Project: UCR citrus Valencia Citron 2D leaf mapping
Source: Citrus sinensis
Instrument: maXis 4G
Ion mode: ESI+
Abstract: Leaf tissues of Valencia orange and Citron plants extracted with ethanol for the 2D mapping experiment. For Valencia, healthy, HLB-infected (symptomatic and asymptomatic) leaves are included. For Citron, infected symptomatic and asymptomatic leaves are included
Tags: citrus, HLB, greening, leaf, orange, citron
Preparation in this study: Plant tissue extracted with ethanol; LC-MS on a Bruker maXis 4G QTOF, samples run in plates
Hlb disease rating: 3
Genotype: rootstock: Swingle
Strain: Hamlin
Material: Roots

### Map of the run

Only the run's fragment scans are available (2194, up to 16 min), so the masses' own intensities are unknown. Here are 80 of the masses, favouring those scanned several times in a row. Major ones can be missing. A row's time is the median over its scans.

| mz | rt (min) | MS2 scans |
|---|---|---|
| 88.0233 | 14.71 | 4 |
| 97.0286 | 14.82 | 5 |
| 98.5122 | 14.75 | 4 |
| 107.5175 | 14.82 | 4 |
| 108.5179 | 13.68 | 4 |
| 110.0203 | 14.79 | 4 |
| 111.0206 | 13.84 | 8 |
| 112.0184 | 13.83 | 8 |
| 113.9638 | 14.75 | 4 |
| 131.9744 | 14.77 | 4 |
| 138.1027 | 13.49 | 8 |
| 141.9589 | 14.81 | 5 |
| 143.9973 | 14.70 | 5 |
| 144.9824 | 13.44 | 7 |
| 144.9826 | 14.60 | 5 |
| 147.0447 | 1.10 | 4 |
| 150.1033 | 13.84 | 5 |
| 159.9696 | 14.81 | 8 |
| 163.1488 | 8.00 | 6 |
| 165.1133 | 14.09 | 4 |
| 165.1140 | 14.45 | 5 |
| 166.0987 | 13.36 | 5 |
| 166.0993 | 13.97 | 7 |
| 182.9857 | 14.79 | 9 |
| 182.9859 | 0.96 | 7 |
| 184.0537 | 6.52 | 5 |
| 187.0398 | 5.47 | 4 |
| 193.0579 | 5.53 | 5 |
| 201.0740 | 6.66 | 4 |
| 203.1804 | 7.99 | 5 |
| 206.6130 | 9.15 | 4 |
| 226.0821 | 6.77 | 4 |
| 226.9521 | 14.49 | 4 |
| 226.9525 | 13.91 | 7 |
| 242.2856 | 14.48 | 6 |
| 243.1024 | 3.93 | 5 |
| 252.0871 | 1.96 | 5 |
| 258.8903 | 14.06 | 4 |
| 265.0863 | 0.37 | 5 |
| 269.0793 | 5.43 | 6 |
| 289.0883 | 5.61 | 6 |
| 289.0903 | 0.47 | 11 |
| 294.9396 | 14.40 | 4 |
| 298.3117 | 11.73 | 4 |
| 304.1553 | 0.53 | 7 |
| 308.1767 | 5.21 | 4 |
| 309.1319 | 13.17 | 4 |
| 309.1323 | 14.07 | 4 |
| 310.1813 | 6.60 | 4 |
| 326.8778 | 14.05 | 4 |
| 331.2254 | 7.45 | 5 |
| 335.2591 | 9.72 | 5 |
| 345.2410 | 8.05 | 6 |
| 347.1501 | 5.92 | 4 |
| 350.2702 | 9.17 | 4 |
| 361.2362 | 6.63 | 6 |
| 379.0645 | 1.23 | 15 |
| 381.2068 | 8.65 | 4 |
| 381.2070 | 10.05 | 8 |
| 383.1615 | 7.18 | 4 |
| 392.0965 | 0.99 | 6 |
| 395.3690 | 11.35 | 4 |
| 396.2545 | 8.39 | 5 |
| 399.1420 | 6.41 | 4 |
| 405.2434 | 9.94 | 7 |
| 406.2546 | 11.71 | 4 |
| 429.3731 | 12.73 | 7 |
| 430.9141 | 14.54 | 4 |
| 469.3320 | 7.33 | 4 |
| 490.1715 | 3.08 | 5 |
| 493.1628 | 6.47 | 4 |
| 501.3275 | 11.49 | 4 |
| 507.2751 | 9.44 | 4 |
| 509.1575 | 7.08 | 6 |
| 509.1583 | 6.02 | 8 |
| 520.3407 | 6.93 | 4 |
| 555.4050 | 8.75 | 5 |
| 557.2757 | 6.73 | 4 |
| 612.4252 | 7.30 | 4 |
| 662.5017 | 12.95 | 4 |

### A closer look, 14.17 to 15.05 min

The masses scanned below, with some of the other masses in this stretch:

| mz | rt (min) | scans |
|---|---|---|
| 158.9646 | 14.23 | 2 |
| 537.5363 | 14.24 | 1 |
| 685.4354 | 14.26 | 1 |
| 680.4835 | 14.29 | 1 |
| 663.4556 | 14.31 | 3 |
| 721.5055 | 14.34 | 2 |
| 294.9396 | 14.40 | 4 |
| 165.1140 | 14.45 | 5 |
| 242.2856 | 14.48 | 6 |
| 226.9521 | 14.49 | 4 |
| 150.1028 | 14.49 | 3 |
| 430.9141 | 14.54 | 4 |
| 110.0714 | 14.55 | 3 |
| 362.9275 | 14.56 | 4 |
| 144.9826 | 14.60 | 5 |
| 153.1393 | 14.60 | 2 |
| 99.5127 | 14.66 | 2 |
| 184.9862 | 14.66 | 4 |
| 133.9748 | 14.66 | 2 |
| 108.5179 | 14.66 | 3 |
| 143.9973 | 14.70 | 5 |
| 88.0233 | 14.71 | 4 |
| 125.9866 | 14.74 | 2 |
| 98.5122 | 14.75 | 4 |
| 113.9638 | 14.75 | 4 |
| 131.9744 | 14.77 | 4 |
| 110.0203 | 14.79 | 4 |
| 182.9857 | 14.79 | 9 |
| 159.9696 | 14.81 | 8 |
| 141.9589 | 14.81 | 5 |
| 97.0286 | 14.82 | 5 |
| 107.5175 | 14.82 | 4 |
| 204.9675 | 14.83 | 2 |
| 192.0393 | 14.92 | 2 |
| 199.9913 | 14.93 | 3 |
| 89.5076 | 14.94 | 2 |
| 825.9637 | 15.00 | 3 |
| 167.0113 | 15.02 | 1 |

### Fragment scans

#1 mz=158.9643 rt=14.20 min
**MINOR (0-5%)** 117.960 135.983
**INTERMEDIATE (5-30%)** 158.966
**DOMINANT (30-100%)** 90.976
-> Likely salt cluster ion.

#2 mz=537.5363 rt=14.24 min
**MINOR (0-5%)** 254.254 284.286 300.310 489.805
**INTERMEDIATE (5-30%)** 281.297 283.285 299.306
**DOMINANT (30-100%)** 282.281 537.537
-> [M+H]+ of C34H68N2O2; a weak lead is N-[2-(hexadecanoylamino)ethyl]hexadecanamide, CCCCCCCCCCCCCCCC(=O)NCCNC(=O)CCCCCCCCCCCCCCC or something close to it. Likely class: Fatty Acyls.
Peaks: 281.297: C18H37N2+; 282.281: C18H36NO+; 299.306: C18H39N2O+; 537.537: C34H69N2O2+ precursor

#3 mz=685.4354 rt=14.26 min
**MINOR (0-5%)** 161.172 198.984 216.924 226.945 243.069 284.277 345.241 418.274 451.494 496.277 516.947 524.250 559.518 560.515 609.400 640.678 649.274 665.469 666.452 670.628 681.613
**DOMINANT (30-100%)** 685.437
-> Ion formula probably C42H63NaO4P+. This ion alone may not settle the call.

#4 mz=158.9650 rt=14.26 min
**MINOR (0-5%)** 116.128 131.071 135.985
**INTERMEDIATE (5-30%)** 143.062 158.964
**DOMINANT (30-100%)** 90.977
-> Likely salt cluster ion. A better scan would help confirm this.

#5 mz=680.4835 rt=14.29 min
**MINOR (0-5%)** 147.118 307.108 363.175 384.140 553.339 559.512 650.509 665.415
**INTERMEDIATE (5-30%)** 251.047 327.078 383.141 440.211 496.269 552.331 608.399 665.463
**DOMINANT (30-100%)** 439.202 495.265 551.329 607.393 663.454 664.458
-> [M+NH4]+ of C42H63O4P, probably Tris(2,4-di-tert-butylphenyl)phosphate, CC(C)(C)c1ccc(OP(=O)(Oc2ccc(C(C)(C)C)cc2C(C)(C)C)Oc2ccc(C(C)(C)C)cc2C(C)(C)C)c(C(C)(C)C)c1. Likely class: Organic phosphoric acids and derivatives.
Candidates for C42H63O4P [M+NH4]+, with the chance of each: Tris(2,4-di-tert-butylphenyl)phosphate, CC(C)(C)c1ccc(OP(=O)(Oc2ccc(C(C)(C)C)cc2C(C)(C)C)Oc2ccc(C(C)(C)C)cc2C(C)(C)C)c(C(C)(C)C)c1, p=0.83; something else, p=0.17
Peaks: 251.047: C12H12O4P+; 383.141: C22H24O4P+; 384.140: C21H23NO4P+; 439.202: C26H32O4P+; 495.265: C30H40O4P+ (C12H27N lost); 551.329: C34H48O4P+ (C8H19N lost); 607.393: C38H56O4P+ (C4H11N lost); 663.454: C42H64O4P+ (NH3 lost)

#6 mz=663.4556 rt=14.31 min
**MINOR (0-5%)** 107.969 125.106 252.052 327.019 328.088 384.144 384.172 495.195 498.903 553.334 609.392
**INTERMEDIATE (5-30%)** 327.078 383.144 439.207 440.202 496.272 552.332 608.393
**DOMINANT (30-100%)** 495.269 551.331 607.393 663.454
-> Elutes with scan 5, and the two masses fit one molecule, C42H63O4P, as [M+NH4]+ there and [M+H]+ here. [M+H]+, C42H63O4P, CC(C)(C)c1ccc(OP(=O)(Oc2ccc(C(C)(C)C)cc2C(C)(C)C)Oc2ccc(C(C)(C)C)cc2C(C)(C)C)c(C(C)(C)C)c1, Tris(2,4-di-tert-butylphenyl)phosphate [level 2].
Peaks: 327.078: C18H16O4P+; 383.144: C22H24O4P+; 439.207: C26H32O4P+; 495.269: C30H40O4P+ (C12H24 lost); 551.331: C34H48O4P+ (C8H16 lost); 607.393: C38H56O4P+ (C4H8 lost); 663.454: C42H64O4P+ precursor

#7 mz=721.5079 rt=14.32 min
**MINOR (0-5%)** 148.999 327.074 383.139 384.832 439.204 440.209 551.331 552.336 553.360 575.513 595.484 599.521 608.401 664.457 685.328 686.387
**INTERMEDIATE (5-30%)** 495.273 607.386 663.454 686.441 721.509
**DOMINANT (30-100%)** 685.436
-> Ion formula probably C44H70N2O4P+. This ion alone may not settle the call. Much of the strong signal is not assigned to this ion.

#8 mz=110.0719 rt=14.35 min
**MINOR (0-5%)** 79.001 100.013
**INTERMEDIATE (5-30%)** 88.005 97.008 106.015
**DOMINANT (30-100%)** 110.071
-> Ion C5H8N3+, likely [M+H]+ of C5H7N3; structure open.

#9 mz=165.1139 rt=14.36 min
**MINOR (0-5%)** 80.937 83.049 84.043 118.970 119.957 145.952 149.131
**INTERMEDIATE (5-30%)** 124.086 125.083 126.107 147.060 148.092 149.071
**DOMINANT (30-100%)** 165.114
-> Ion formula C8H13N4+; adduct and structure open. A better scan would help confirm this.

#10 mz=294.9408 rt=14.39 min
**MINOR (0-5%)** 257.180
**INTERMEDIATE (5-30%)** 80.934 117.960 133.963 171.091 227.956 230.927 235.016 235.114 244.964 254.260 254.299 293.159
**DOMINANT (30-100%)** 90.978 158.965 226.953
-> Likely salt cluster ion.

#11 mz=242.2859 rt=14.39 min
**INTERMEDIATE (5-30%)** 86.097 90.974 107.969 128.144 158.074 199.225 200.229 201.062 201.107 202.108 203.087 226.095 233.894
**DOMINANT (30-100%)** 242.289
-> Small ions: 128.144 C8H18N+, 86.097 C5H12N+. Possible markers: 86.097 (leucine or isoleucine immonium).

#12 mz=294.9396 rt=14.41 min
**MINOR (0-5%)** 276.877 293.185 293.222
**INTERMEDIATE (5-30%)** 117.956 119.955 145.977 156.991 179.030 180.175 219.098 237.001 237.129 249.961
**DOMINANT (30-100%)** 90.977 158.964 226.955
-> Likely salt cluster ion.

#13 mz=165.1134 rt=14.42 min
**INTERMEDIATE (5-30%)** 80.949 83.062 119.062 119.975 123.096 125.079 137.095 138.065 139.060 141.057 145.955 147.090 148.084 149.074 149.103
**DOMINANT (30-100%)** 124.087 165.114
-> Ion formula C8H13N4+; adduct and structure open. A better scan would help confirm this.

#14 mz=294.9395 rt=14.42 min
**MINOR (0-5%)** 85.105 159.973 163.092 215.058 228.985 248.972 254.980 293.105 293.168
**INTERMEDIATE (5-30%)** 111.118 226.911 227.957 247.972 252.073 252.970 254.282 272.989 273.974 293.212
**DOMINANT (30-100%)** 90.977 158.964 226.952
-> Likely salt cluster ion.

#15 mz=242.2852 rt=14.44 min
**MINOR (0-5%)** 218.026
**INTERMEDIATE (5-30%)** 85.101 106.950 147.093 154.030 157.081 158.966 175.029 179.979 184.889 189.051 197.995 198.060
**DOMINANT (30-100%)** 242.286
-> Ion formula C16H36N+; adduct and structure open. A better scan would help confirm this.

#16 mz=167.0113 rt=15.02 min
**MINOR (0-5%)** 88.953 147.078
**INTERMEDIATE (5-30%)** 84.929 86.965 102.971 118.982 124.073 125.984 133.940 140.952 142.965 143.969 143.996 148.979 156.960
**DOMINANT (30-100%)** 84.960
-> Likely inorganic or metal-containing ion.

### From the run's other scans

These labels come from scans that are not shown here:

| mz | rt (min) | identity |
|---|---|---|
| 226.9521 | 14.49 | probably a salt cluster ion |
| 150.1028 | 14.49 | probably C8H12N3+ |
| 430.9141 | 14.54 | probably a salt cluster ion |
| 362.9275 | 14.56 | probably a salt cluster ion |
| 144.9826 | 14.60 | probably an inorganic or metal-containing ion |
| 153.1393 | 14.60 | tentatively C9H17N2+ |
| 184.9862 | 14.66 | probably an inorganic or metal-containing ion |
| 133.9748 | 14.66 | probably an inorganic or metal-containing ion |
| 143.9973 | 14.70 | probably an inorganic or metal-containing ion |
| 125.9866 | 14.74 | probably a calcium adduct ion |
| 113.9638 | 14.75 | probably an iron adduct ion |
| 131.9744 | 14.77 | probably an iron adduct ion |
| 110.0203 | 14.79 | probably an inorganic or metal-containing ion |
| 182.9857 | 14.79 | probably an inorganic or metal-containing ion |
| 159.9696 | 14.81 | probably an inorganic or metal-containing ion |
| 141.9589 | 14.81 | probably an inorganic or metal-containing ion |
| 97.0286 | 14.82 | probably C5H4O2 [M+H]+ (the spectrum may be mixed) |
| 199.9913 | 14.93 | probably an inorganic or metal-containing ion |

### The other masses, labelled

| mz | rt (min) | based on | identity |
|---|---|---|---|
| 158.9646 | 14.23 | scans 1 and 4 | probably a salt cluster ion |
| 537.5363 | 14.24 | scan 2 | tentatively N-[2-(hexadecanoylamino)ethyl]hexadecanamide or an isomer, C34H68N2O2 [M+H]+, usually a lab contaminant |
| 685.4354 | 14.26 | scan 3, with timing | probably [M+Na]+ of the molecule that gives 663.4556 (putatively Tris(2,4-di-tert-butylphenyl)phosphate), usually a lab contaminant |
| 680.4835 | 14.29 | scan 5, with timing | probably [M+NH4]+ of the molecule that gives 663.4556 (putatively Tris(2,4-di-tert-butylphenyl)phosphate), usually a lab contaminant |
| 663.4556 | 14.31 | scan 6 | putatively Tris(2,4-di-tert-butylphenyl)phosphate, C42H63O4P [M+H]+, usually a lab contaminant |
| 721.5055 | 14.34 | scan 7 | tentatively C44H70N2O4P+ (the spectrum may be mixed) |
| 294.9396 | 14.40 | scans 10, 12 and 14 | probably a salt cluster ion |
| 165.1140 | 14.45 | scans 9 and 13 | probably C8H13N4+ |
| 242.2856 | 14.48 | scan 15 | probably C16H36N+ |
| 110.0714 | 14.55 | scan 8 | probably C5H7N3 [M+H]+ |
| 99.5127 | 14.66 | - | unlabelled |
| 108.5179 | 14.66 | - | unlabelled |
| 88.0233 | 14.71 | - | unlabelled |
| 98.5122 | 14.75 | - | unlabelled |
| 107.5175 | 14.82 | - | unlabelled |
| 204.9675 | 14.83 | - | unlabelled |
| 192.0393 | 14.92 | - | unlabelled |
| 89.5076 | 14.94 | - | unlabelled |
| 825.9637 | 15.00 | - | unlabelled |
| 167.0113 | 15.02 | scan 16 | probably an inorganic or metal-containing ion |

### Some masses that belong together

- At 14.31 min, 3 masses probably come from one molecule, putatively Tris(2,4-di-tert-butylphenyl)phosphate (C42H63O4P), usually a lab contaminant: 663.4556 [M+H]+, 685.4354 [M+Na]+ and 680.4835 [M+NH4]+.